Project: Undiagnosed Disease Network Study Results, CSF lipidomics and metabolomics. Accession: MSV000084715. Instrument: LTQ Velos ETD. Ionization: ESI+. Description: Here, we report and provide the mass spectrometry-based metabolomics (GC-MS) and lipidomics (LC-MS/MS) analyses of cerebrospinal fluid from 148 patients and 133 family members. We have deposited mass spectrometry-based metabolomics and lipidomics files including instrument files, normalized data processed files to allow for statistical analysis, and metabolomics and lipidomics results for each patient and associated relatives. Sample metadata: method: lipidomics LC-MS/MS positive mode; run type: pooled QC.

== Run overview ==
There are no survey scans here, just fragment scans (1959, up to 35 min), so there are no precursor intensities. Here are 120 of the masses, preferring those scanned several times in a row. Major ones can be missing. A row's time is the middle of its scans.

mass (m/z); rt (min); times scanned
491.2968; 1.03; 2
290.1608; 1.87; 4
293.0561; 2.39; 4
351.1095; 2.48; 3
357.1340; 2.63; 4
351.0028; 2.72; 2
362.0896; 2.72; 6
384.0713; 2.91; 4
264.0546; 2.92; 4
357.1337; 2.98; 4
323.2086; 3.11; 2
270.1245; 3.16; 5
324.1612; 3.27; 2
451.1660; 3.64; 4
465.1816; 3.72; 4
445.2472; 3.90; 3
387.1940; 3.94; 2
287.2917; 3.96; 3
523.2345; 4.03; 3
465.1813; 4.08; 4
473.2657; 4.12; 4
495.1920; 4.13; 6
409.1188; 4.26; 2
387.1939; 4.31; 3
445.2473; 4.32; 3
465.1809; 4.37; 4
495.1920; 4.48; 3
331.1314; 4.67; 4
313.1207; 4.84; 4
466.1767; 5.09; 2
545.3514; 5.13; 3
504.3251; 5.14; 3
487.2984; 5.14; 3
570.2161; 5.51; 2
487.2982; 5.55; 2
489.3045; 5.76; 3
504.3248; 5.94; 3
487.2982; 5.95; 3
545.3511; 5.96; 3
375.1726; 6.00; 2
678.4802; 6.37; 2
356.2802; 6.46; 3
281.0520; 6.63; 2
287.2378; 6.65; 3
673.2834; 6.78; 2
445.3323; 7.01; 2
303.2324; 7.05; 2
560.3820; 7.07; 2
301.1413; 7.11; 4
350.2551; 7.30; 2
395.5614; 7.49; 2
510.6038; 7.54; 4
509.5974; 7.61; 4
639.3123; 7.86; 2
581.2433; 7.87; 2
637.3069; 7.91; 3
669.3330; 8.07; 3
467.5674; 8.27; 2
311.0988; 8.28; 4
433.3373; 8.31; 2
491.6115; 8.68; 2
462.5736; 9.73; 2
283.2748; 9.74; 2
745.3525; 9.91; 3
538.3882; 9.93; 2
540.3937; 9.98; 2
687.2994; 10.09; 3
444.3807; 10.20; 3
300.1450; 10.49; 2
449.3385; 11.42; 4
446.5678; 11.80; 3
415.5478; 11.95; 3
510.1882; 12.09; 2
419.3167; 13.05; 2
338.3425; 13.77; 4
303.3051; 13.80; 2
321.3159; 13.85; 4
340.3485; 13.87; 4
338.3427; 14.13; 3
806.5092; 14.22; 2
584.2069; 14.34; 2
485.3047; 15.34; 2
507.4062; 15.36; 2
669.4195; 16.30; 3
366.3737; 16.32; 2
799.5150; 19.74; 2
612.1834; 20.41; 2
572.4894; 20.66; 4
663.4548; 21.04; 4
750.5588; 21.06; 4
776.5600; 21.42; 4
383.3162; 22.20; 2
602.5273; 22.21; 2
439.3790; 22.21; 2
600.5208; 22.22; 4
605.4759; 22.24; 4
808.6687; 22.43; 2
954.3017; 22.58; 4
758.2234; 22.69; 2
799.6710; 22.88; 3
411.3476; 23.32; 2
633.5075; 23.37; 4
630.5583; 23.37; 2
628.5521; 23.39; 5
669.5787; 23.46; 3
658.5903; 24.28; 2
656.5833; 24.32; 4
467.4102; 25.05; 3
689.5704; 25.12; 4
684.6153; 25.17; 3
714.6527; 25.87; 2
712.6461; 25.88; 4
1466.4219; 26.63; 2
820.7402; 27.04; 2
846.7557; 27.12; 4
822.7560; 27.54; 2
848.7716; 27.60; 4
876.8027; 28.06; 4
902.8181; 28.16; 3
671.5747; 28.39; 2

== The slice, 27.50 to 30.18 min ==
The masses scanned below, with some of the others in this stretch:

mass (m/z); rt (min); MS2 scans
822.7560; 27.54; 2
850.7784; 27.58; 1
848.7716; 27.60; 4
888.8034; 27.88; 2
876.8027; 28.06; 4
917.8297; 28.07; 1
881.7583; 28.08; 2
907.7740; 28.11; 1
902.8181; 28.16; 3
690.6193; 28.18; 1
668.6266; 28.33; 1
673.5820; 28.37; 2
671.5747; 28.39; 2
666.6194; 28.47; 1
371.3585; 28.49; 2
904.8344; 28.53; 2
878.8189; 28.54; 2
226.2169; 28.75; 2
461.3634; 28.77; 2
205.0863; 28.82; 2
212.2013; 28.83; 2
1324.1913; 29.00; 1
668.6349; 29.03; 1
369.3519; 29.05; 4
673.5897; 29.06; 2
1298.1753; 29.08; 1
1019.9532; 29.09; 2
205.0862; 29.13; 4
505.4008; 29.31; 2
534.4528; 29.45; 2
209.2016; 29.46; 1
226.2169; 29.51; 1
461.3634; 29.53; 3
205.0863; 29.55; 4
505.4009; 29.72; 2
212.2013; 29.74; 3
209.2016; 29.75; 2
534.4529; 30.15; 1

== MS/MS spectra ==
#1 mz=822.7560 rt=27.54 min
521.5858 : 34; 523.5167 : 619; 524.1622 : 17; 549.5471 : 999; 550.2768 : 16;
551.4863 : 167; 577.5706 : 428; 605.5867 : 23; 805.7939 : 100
Composition C51H100NO6+; not identified further. A better scan would help confirm this.

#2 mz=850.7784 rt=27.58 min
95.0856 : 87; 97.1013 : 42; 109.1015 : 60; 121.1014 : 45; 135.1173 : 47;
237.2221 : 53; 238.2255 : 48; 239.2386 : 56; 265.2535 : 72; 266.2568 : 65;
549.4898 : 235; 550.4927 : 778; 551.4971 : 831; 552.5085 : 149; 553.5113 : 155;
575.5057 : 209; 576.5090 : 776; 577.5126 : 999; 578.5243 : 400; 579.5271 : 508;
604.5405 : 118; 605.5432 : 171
Best ion formula, uncertain: C53H102NO6+. The selected precursor is its M+2 isotope peak.

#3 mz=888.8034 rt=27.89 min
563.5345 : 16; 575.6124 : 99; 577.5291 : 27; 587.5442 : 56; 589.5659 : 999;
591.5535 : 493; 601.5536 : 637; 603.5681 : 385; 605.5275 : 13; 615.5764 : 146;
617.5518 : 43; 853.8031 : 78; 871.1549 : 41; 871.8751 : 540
Best ion formula, uncertain: C56H106NO6+.

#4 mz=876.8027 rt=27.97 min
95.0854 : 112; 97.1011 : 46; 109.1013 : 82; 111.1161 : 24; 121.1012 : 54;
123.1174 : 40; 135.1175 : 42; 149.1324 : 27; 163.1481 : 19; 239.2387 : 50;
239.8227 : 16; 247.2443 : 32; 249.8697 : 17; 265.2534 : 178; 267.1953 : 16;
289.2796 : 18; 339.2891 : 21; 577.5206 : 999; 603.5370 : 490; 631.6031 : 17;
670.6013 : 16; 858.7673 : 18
[M+NH4]+ of TG 52:2, C55H102O6 (rule-based lipid annotation).
Assigned peaks: 603.5370 = C39H71O4+; 577.5206 = C37H69O4+; 265.2534 = C18H33O+; 135.1175 = C10H15+; 121.1012 = C9H13+; 109.1013 = C8H13+; 97.1011 = C7H13+; 95.0854 = C7H11+

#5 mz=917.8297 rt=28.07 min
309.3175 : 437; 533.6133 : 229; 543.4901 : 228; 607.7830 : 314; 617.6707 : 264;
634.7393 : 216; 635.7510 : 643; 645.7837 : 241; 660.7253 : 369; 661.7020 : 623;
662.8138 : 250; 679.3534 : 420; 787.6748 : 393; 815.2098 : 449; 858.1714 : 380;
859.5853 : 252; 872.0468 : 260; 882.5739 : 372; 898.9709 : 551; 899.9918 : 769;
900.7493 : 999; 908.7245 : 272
Best ion formula, uncertain: C57H109N2O6+. This ion alone may not settle the call.

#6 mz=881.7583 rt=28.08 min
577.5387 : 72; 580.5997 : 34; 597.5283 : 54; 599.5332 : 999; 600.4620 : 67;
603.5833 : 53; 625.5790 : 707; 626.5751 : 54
Comes out with scan 4, and together they fit one molecule, C55H102O6, as [M+NH4]+ there and [M+Na]+ here. That would make the ion C55H102NaO6+.

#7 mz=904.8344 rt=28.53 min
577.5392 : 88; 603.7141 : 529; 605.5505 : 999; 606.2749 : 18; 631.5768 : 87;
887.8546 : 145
Best ion formula, uncertain: C57H110NO6+.
Assigned peaks: 605.5505 = C39H73O4+

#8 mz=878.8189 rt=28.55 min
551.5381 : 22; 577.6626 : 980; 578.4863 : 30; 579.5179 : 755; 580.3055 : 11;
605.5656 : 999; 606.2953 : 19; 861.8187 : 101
Best ion formula, uncertain: C55H108NO6+. A better scan would help confirm this.

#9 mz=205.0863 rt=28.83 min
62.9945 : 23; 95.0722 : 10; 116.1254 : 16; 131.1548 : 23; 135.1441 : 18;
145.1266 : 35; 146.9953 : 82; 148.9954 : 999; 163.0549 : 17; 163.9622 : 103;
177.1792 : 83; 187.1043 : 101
Best ion formula, uncertain: C12H13O3+. A better scan would help confirm this. Some main peaks are unassigned, so the spectrum may be mixed.

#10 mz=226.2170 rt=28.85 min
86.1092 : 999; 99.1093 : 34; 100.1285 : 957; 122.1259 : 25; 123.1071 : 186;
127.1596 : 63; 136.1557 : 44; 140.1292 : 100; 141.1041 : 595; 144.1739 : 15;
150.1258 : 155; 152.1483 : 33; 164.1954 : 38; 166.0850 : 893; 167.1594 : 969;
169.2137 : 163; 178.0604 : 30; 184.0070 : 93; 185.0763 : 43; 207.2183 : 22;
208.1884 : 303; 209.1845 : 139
Best ion formula, uncertain: C14H28NO+. Some main peaks are unassigned, so the spectrum may be mixed.

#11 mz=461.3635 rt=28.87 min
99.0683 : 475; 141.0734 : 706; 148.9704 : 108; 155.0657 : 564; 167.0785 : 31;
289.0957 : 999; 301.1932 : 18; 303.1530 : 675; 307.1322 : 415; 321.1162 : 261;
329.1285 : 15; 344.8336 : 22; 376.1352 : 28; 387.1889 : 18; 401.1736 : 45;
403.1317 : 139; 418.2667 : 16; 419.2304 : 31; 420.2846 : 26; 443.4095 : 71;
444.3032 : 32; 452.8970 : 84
Best ion formula, uncertain: C29H49O4+. This ion alone may not settle the call. Some main peaks are unassigned, so the spectrum may be mixed.

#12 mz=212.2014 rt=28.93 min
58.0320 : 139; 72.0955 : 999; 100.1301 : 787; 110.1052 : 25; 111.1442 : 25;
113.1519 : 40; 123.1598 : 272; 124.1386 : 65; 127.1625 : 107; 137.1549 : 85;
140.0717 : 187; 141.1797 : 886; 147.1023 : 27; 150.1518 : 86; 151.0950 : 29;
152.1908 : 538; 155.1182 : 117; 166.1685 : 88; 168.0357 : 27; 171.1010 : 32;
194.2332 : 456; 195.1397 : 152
Best ion formula, uncertain: C13H26NO+. Some main peaks are unassigned, so the spectrum may be mixed.

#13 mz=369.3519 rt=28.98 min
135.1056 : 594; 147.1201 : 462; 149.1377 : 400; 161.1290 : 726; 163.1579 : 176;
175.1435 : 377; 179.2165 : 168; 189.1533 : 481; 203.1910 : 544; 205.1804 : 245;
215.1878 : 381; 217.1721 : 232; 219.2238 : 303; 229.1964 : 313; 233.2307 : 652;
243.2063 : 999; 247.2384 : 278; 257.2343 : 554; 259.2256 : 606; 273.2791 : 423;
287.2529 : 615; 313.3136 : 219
Composition C27H45+; not identified further. A better scan would help confirm this. Some main peaks are unassigned, so the spectrum may be mixed.

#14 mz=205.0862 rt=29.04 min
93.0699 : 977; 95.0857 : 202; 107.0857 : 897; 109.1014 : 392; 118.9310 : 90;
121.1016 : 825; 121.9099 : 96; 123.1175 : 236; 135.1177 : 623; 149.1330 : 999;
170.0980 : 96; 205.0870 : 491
Composition C12H13O3+; not identified further. Estimated probability 0.97.
Assigned peaks: 205.0870 = C12H13O3+ (precursor); 121.1016 = C9H13+ (C3O3 lost); 107.0857 = C8H11+ (C4H2O3 lost); 93.0699 = C7H9+

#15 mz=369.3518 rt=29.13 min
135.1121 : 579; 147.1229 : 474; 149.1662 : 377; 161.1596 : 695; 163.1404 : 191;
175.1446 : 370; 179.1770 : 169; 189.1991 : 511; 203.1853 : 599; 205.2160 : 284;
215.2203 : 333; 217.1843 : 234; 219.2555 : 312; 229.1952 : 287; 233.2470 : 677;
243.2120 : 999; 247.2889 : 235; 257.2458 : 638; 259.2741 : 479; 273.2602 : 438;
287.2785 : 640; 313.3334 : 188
Best ion formula, uncertain: C27H45+. A better scan would help confirm this. Some main peaks are unassigned, so the spectrum may be mixed.

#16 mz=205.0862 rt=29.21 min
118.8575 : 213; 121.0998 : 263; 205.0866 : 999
Best ion formula, uncertain: C12H13O3+. A better scan would help confirm this.

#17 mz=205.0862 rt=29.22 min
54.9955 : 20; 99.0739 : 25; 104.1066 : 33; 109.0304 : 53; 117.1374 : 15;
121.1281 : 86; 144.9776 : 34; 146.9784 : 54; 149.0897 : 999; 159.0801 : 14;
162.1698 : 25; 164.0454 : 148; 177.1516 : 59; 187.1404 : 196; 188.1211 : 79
Best ion formula, uncertain: C12H13O3+. A better scan would help confirm this. Some main peaks are unassigned, so the spectrum may be mixed.

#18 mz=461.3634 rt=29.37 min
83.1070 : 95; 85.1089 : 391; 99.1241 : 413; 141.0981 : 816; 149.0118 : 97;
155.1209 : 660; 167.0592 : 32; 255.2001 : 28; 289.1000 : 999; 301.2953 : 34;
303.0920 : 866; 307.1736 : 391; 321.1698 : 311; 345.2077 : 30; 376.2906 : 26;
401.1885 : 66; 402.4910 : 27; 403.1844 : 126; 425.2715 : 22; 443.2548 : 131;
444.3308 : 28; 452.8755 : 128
Best ion formula, uncertain: C29H49O4+. A better scan would help confirm this. Some main peaks are unassigned, so the spectrum may be mixed.

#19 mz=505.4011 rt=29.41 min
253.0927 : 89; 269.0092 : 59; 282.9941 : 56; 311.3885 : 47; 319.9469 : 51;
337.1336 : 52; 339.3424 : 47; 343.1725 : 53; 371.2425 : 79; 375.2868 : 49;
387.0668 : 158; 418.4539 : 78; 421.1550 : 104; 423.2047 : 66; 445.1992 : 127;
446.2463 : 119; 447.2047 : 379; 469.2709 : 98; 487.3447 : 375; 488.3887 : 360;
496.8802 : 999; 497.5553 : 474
Best ion formula, uncertain: C30H53N2O4+. A better scan would help confirm this. Some main peaks are unassigned, so the spectrum may be mixed.

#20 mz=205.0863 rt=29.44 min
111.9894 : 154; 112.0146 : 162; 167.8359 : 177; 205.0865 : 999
Best ion formula, uncertain: C12H13O3+.

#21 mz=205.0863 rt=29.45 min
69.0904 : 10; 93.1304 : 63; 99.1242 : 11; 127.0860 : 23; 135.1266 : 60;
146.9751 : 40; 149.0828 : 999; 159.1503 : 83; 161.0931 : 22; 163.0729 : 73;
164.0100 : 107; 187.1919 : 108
Best ion formula, uncertain: C12H13O3+. A better scan would help confirm this. Some main peaks are unassigned, so the spectrum may be mixed.

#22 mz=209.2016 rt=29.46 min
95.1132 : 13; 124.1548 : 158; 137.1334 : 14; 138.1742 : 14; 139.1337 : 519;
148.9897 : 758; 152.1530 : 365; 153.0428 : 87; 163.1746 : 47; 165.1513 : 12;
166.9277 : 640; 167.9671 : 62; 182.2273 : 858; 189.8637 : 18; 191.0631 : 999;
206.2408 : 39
Composition C13H25N2+; not identified further. A better scan would help confirm this. Some main peaks are unassigned, so the spectrum may be mixed.

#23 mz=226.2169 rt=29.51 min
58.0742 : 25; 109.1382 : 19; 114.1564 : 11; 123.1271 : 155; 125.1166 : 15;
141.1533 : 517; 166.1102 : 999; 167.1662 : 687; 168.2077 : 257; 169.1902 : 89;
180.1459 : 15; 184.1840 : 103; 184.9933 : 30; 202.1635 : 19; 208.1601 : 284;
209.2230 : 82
Best ion formula, uncertain: C14H28NO+. A better scan would help confirm this.

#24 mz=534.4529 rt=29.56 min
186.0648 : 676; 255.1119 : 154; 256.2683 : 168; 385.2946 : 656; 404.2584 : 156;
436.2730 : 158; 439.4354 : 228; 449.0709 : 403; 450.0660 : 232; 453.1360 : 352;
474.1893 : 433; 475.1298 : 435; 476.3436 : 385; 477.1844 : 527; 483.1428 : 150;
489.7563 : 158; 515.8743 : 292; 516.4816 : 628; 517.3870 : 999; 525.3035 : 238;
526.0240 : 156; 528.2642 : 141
Best ion formula, uncertain: C33H60NO4+. A better scan would help confirm this.

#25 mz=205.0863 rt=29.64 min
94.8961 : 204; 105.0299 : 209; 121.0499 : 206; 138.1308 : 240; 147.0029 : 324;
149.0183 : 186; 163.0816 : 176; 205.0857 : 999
Best ion formula, uncertain: C12H13O3+. A better scan would help confirm this.

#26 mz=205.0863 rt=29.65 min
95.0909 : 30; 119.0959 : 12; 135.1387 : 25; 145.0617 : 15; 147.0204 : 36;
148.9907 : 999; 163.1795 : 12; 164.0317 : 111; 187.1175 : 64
Best ion formula, uncertain: C12H13O3+. A better scan would help confirm this. Some main peaks are unassigned, so the spectrum may be mixed.

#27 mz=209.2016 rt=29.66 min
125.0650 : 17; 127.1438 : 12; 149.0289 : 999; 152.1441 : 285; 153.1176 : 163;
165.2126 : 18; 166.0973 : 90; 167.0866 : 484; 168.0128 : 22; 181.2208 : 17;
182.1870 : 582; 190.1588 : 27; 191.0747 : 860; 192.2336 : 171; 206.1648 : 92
Composition C13H25N2+; not identified further. A better scan would help confirm this. Some main peaks are unassigned, so the spectrum may be mixed.

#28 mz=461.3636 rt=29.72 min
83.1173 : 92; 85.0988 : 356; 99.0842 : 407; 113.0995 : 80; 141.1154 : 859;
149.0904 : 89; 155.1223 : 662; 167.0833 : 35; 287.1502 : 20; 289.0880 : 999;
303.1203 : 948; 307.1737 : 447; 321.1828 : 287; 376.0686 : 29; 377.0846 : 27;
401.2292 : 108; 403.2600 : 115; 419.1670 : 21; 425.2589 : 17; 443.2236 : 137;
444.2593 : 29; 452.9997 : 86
Best ion formula, uncertain: C29H49O4+. A better scan would help confirm this. Some main peaks are unassigned, so the spectrum may be mixed.

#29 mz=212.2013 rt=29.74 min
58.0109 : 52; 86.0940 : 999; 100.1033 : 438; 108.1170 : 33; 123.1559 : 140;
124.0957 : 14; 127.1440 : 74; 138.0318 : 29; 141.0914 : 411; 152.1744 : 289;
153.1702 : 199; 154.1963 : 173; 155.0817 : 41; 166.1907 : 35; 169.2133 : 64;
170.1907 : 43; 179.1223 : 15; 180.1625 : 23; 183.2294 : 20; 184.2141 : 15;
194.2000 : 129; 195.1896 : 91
Best ion formula, uncertain: C13H26NO+. Some main peaks are unassigned, so the spectrum may be mixed.

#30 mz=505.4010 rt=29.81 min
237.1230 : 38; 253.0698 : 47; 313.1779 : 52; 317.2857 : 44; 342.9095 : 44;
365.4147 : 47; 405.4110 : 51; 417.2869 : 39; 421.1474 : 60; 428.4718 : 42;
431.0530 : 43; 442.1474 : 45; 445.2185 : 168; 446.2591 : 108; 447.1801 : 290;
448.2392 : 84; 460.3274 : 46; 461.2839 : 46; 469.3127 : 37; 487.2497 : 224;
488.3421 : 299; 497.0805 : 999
Best ion formula, uncertain: C30H53N2O4+. A better scan would help confirm this. Some main peaks are unassigned, so the spectrum may be mixed.

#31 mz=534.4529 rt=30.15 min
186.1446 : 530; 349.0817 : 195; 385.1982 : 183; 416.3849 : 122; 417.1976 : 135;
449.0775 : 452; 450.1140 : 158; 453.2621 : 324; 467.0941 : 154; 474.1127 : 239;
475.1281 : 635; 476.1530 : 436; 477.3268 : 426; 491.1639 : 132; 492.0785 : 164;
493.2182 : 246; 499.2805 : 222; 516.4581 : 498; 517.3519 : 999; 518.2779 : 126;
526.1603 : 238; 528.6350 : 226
Best ion formula, uncertain: C33H60NO4+. A better scan would help confirm this.

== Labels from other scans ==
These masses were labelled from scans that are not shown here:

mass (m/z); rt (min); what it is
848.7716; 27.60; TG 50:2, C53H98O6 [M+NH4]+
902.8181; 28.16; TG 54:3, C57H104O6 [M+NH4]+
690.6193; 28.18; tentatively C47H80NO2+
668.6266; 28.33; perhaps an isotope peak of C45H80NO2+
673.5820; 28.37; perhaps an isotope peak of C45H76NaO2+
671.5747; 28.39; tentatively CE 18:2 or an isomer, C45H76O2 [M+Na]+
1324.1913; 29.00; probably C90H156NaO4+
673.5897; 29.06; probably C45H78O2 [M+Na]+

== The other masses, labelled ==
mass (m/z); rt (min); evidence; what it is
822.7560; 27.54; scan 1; probably C51H100NO6+
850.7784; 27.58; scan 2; perhaps an isotope peak of C53H102NO6+
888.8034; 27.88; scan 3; tentatively C56H106NO6+
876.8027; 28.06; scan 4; TG 52:2, C55H102O6 [M+NH4]+
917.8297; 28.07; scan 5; tentatively C57H109N2O6+
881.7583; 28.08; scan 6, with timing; probably [M+Na]+ of the molecule that gives 876.8027 (TG 52:2)
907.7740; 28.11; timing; probably [M+Na]+ of the molecule that gives 902.8181 (TG 54:3)
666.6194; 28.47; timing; probably [M+NH4]+ of the molecule that gives 671.5747 (tentatively CE 18:2 or an isomer)
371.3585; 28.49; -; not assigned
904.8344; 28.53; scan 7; tentatively C57H110NO6+
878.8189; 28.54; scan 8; tentatively C55H108NO6+
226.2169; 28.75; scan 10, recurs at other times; tentatively C14H28NO+ (the spectrum may be mixed) (perhaps background, or a peak's tail)
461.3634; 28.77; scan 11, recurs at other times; tentatively C29H49O4+ (the spectrum may be mixed) (perhaps background, or a peak's tail)
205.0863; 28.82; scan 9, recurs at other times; tentatively C12H13O3+ (the spectrum may be mixed) (perhaps background, or a peak's tail)
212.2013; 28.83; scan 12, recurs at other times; tentatively C13H26NO+ (the spectrum may be mixed) (perhaps background, or a peak's tail)
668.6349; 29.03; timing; probably [M+NH4]+ of the molecule that gives 673.5897 (C45H78O2)
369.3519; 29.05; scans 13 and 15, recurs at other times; probably C27H45+ (the spectrum may be mixed) (perhaps background, or a peak's tail)
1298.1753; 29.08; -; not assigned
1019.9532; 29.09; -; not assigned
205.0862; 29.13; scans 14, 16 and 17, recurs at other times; C12H13O3+ (perhaps background, or a peak's tail)
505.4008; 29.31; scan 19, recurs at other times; tentatively C30H53N2O4+ (the spectrum may be mixed) (perhaps background, or a peak's tail)
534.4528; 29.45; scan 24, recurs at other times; tentatively C33H60NO4+ (perhaps background, or a peak's tail)
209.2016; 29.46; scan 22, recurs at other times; probably C13H25N2+ (the spectrum may be mixed) (perhaps background, or a peak's tail)
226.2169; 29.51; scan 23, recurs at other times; tentatively C14H28NO+ (perhaps background, or a peak's tail)
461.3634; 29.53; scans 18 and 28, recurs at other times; tentatively C29H49O4+ (the spectrum may be mixed) (perhaps background, or a peak's tail)
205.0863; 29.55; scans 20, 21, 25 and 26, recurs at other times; tentatively C12H13O3+ (perhaps background, or a peak's tail)
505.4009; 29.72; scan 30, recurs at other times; tentatively C30H53N2O4+ (the spectrum may be mixed) (perhaps background, or a peak's tail)
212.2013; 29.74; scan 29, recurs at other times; tentatively C13H26NO+ (the spectrum may be mixed) (perhaps background, or a peak's tail)
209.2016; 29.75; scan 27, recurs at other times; probably C13H25N2+ (the spectrum may be mixed) (perhaps background, or a peak's tail)
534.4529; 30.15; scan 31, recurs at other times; tentatively C33H60NO4+ (perhaps background, or a peak's tail)

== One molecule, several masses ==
- At 28.06 min, 2 masses probably come from one molecule, TG 52:2 (C55H102O6): 876.8027 [M+NH4]+ and 881.7583 [M+Na]+.
- At 28.16 min, 2 masses probably come from one molecule, TG 54:3 (C57H104O6): 902.8181 [M+NH4]+ and 907.7740 [M+Na]+.
- At 28.39 min, 2 masses probably come from one molecule, tentatively CE 18:2 or an isomer (C45H76O2): 671.5747 [M+Na]+ and 666.6194 [M+NH4]+.
- At 29.06 min, 2 masses probably come from one molecule, C45H78O2: 673.5897 [M+Na]+ and 668.6349 [M+NH4]+.